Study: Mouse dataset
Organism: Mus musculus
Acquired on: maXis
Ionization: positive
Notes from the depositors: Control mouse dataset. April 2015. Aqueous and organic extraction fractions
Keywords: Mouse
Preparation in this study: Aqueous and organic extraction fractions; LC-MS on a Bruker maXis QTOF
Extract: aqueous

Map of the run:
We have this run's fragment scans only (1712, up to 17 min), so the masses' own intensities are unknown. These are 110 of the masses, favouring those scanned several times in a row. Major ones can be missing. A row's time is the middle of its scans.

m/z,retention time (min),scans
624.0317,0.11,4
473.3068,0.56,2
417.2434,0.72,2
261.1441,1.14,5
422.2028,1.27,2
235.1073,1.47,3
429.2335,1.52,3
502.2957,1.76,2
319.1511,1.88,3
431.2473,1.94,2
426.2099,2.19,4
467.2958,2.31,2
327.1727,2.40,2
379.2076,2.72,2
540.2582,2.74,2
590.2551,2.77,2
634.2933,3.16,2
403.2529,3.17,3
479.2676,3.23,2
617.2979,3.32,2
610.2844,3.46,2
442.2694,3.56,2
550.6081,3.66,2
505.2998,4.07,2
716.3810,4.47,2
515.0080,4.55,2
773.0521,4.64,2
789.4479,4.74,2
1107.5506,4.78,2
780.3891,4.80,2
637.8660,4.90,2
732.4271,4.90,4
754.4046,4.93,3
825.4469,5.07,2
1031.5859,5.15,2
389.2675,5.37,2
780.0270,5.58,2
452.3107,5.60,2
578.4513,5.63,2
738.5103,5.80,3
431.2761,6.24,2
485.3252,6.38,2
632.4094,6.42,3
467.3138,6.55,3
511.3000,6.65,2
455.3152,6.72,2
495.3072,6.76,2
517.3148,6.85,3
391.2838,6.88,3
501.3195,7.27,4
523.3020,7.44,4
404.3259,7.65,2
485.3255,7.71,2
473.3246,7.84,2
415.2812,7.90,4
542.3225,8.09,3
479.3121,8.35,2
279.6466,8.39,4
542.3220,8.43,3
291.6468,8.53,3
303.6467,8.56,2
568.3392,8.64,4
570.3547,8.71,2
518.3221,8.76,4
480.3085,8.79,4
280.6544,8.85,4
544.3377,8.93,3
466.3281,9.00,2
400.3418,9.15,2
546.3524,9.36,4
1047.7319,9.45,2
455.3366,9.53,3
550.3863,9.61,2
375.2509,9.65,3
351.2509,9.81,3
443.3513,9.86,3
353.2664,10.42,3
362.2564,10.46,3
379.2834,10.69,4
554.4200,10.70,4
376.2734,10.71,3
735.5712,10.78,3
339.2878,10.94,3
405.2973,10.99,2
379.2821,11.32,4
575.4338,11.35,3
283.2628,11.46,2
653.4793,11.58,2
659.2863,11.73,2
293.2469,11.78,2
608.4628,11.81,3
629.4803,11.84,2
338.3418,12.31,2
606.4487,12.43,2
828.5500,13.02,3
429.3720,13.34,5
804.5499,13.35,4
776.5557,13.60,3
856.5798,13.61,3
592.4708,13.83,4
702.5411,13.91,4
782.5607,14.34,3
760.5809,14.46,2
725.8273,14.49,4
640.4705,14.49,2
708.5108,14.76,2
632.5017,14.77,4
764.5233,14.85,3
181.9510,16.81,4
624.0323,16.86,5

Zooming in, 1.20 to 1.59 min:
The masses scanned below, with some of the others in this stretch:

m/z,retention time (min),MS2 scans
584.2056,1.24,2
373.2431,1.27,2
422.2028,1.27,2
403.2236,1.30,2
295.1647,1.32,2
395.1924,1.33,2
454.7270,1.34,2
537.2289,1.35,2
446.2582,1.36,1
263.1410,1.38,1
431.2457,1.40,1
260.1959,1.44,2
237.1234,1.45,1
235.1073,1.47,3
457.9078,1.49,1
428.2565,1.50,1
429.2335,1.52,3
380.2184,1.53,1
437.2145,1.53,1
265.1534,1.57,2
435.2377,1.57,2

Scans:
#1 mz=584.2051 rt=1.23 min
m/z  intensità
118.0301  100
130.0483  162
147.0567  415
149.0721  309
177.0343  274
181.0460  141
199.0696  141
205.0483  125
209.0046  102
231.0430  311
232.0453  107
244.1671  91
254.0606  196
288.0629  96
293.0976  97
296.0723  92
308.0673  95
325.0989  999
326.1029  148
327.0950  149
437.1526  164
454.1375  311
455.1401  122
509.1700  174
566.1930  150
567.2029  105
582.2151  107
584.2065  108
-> Ion formula probably C21H38N5O10S2+. Confidence 0.52.
Annotated peaks:
  205.0483: C11H9O4+
  454.1375: C18H24N5O7S+
  509.1700: C19H33N4O8S2+
  566.1930: C21H36N5O9S2+
  567.2029: C21H37N5O9S2+•
  584.2065: C21H38N5O10S2+ precursor

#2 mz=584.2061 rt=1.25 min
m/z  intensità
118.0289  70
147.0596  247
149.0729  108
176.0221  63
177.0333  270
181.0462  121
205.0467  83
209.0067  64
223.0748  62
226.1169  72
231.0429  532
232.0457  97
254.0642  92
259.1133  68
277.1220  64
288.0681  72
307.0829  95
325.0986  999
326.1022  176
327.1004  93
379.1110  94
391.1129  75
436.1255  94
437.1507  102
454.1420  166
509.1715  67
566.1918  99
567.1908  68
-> Ion formula probably C21H38N5O10S2+. Confidence 0.52.
Annotated peaks:
  118.0289: C7H4NO+
  147.0596: C5H11N2OS+
  509.1715: C19H33N4O8S2+
  566.1918: C21H36N5O9S2+

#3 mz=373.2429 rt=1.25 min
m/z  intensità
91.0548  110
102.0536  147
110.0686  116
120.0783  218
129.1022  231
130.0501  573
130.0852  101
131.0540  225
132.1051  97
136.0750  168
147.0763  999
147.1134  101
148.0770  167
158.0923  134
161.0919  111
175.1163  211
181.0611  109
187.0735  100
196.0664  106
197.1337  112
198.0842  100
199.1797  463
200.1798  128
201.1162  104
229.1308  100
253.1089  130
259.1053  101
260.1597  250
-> Fragments with one fitting formula: 130.0501 C5H8NO3+, 91.0548 C7H7+.

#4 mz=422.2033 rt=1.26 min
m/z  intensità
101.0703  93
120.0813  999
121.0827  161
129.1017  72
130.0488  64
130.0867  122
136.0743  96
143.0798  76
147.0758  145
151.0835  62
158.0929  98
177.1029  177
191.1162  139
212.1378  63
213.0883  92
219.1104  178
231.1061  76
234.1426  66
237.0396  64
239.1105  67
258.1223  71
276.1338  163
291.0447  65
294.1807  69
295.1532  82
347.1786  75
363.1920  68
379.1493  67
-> Ion C19H28N5O6+, likely [M+H]+ of C19H27N5O6; structure open. Confidence 0.91. Class: Polypeptides. A better scan would help confirm this.
Annotated peaks:
  101.0703: C4H9N2O+
  120.0813: C8H10N+
  129.1017: C6H13N2O+
  130.0488: C5H8NO3+
  130.0867: C6H12NO2+
  147.0758: C5H11N2O3+
  158.0929: C6H12N3O2+
  177.1029: C10H13N2O+
  212.1378: C10H18N3O2+
  213.0883: C9H13N2O4+
  237.0396: C11H9O6+
  258.1223: C14H16N3O2+
  276.1338: C14H18N3O3+
  294.1807: C15H24N3O3+

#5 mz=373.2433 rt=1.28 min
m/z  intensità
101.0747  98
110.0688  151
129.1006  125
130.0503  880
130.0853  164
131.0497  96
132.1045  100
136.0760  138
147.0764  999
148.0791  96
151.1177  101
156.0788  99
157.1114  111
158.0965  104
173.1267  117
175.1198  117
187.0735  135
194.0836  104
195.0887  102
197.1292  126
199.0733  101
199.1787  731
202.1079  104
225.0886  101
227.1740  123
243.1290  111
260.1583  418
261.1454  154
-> Fragments with one fitting formula: 158.0965 C11H12N+, 136.0760 C8H10NO+, 130.0503 C5H8NO3+.

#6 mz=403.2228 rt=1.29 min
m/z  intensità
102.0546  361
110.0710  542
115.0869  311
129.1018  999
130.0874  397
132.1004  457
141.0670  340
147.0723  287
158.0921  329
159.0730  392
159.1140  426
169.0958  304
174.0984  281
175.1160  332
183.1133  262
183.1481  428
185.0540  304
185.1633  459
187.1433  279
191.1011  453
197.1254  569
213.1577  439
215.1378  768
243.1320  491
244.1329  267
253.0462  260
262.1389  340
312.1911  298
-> Fragments with one fitting formula: 115.0869 C5H11N2O+, 102.0546 C4H8NO2+.

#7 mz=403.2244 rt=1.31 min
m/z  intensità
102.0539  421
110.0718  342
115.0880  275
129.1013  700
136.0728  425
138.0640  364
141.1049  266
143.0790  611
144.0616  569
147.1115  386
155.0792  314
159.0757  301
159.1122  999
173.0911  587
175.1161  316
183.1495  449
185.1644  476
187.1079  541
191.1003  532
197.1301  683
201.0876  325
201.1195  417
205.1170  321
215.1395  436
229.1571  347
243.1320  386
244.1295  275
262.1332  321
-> Fragments with one fitting formula: 159.0757 C6H11N2O3+, 147.1115 C6H15N2O2+, 102.0539 C4H8NO2+.

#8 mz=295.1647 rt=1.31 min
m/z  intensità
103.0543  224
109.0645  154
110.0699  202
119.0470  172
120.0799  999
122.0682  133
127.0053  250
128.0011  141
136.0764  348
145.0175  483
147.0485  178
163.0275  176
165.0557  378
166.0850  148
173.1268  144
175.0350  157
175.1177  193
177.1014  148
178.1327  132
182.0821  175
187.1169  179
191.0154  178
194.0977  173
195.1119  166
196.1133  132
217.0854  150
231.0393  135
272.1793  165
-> Ion formula probably C15H23N2O4+.

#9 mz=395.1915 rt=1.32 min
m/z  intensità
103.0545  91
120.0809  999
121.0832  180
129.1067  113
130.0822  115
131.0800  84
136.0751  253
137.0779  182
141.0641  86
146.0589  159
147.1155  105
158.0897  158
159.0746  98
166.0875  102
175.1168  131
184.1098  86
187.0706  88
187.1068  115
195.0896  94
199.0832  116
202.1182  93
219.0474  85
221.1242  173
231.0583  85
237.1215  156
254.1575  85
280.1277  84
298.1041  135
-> Fragments with one fitting formula: 120.0809 C8H10N+, 103.0545 C8H7+. Often a marker: 120.0809 (phenylalanine immonium); isomers are possible.

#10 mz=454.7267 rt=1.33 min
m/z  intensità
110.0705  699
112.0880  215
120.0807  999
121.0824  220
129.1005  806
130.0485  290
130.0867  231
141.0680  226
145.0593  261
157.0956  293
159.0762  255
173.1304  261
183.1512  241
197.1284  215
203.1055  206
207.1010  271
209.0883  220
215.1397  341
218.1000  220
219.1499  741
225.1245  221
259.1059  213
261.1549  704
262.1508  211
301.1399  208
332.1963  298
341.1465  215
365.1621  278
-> Fragments with one fitting formula: 130.0867 C6H12NO2+, 120.0807 C8H10N+. Often a marker: 120.0807 (phenylalanine immonium); isomers are possible.

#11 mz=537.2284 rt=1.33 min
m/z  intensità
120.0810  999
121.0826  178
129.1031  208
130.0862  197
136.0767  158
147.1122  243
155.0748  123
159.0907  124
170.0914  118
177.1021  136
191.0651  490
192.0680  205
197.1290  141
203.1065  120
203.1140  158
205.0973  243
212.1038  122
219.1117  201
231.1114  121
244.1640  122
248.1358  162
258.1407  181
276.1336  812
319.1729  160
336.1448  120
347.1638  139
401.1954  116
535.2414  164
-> Fragments with one fitting formula: 147.1122 C6H15N2O2+, 136.0767 C8H10NO+, 129.1031 C6H13N2O+, 120.0810 C8H10N+. Often a marker: 136.0767 (tyrosine immonium), 120.0810 (phenylalanine immonium); isomers are possible.

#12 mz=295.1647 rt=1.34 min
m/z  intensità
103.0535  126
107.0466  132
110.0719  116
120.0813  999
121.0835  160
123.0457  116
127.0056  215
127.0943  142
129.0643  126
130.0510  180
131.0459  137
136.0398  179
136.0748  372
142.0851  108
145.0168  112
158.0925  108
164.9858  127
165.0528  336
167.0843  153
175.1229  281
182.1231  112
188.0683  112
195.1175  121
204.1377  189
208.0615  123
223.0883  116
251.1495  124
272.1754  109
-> Fragments with one fitting formula: 120.0813 C8H10N+. Often a marker: 120.0813 (phenylalanine immonium); isomers are possible.

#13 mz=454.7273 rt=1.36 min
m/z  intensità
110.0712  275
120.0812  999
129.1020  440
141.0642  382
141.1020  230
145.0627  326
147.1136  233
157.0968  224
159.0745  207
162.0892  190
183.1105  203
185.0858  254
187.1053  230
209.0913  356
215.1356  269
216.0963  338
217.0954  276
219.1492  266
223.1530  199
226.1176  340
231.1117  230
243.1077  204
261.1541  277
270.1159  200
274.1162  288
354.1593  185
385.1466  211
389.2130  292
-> Fragments with one fitting formula: 120.0812 C8H10N+. Often a marker: 120.0812 (phenylalanine immonium); isomers are possible.

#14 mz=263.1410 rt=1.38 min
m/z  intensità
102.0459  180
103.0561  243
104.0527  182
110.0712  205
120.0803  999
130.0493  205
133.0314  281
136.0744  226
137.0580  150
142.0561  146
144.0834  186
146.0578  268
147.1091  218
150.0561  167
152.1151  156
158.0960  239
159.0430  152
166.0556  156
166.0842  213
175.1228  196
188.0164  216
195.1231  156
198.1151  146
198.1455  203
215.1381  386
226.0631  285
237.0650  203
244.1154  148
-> Losses from the precursor: CH4S to 215.1381. Fragments with one fitting formula: 130.0493 C5H8NO3+.

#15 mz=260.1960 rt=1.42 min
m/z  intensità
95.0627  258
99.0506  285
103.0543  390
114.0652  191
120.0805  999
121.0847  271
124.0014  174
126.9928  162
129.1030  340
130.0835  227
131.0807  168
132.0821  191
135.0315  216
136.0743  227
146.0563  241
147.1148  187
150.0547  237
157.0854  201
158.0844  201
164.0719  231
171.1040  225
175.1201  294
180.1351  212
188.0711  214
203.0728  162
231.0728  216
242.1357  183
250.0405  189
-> Fragments with one fitting formula: 131.0807 C5H11N2O2+, 129.1030 C6H13N2O+, 114.0652 C4H8N3O+.

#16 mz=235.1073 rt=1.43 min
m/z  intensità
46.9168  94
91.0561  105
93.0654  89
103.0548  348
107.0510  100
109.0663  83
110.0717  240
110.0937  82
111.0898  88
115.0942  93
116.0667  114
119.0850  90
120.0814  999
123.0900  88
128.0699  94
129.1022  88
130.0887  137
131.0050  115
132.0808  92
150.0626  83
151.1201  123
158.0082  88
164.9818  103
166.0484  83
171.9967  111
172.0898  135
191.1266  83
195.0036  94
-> Ion C12H15N2O3+, likely [M+H]+ of C12H14N2O3; structure open. Confidence 0.77. Class: Carboxylic acids and derivatives.
Annotated peaks:
  93.0654: C2H9N2O2+
  103.0548: C8H7+
  119.0850: C9H11+
  120.0814: C8H10N+
  128.0699: C6H10NO2+
  132.0808: C9H10N+

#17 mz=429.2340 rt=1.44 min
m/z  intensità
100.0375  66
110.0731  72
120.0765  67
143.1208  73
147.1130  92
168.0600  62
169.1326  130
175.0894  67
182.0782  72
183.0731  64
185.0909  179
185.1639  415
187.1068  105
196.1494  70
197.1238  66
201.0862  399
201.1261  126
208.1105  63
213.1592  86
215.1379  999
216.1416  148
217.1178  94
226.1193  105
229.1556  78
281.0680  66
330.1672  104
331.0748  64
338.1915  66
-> Ion formula probably C19H33N4O7+. Confidence 0.52.
Annotated peaks:
  120.0765: C3H10N3O2+
  147.1130: C6H15N2O2+
  169.1326: C9H17N2O+
  185.0909: C8H13N2O3+
  185.1639: C10H21N2O+
  187.1068: C8H15N2O3+
  197.1238: C5H17N4O4+
  201.0862: C8H13N2O4+
  208.1105: C15H14N+
  213.1592: C11H21N2O2+
  215.1379: C10H19N2O3+
  217.1178: C9H17N2O4+
  226.1193: C10H16N3O3+
  229.1556: C11H21N2O3+
  338.1915: C13H28N3O7+

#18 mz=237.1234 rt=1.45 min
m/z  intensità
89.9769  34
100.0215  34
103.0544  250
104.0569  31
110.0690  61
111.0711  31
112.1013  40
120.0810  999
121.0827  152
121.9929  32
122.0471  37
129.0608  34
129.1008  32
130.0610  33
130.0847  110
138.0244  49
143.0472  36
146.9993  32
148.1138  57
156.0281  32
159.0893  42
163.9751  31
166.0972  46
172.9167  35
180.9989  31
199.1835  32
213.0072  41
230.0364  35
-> Ion C12H17N2O3+, likely [M+H]+ of C12H16N2O3; structure open. Confidence 0.89. Class: Carboxylic acids and derivatives.
Annotated peaks:
  103.0544: C8H7+
  120.0810: C8H10N+

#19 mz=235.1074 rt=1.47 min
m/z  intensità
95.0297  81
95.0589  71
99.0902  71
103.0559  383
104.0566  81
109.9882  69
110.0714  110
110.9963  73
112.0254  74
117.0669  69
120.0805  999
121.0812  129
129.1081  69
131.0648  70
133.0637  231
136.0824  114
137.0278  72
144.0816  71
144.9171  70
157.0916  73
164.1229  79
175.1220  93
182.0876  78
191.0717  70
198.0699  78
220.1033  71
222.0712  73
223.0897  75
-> Ion C12H15N2O3+, likely [M+H]+ of C12H14N2O3; structure open. Confidence 0.85. Class: Carboxylic acids and derivatives.
Annotated peaks:
  109.9882: C4NO3+
  117.0669: C4H9N2O2+
  120.0805: C8H10N+
  133.0637: C9H9O+
  144.0816: C10H10N+

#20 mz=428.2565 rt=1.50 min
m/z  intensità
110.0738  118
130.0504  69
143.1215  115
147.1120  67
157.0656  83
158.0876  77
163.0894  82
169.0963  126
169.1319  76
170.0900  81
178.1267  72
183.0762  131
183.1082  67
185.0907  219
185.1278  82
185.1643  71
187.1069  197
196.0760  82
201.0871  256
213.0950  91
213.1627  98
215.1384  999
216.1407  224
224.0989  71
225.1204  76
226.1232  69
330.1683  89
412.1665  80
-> Tentative formulas, best first: C21H38N3O4S+ 0.09. Fragments with one fitting formula: 147.1120 C6H15N2O2+, 130.0504 C5H8NO3+.

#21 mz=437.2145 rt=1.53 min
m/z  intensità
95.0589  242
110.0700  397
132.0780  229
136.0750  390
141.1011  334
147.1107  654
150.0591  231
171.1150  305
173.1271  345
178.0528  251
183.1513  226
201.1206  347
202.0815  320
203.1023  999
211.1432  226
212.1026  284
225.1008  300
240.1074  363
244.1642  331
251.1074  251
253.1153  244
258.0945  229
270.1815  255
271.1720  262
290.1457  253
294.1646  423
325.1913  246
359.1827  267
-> No annotation.

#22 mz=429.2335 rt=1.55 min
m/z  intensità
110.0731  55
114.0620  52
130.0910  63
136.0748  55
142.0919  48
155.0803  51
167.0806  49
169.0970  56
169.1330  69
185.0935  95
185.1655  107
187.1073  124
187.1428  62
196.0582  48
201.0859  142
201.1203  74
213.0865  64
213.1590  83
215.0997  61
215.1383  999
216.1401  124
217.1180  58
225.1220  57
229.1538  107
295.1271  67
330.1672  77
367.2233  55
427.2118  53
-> Ion formula probably C19H33N4O7+. Confidence 0.52.
Annotated peaks:
  136.0748: C8H10NO+
  155.0803: C7H11N2O2+
  167.0806: C8H11N2O2+
  169.0970: C8H13N2O2+
  169.1330: C9H17N2O+
  185.1655: C10H21N2O+
  187.1073: C8H15N2O3+
  187.1428: C9H19N2O2+
  201.0859: C8H13N2O4+
  213.0865: C9H13N2O4+
  213.1590: C11H21N2O2+
  215.0997: C4H15N4O6+
  215.1383: C10H19N2O3+
  217.1180: C9H17N2O4+
  225.1220: C11H17N2O3+
  229.1538: C11H21N2O3+
  295.1271: C14H19N2O5+

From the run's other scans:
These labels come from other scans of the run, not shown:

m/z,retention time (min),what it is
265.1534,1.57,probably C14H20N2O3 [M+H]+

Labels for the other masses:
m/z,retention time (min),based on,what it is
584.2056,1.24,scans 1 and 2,tentatively C21H38N5O10S2+
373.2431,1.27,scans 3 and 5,unknown
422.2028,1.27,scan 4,probably C19H27N5O6 [M+H]+
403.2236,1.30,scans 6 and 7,unknown
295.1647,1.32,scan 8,tentatively C15H23N2O4+
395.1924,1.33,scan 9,unknown
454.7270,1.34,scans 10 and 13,unknown
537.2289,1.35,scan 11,unknown
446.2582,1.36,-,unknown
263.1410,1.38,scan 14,unknown
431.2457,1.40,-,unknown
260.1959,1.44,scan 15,unknown
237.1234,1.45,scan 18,probably C12H16N2O3 [M+H]+
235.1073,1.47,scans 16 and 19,probably C12H14N2O3 [M+H]+
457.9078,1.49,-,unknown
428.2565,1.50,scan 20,unknown
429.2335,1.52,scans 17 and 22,tentatively C19H33N4O7+
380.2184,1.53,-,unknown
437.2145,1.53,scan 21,unknown
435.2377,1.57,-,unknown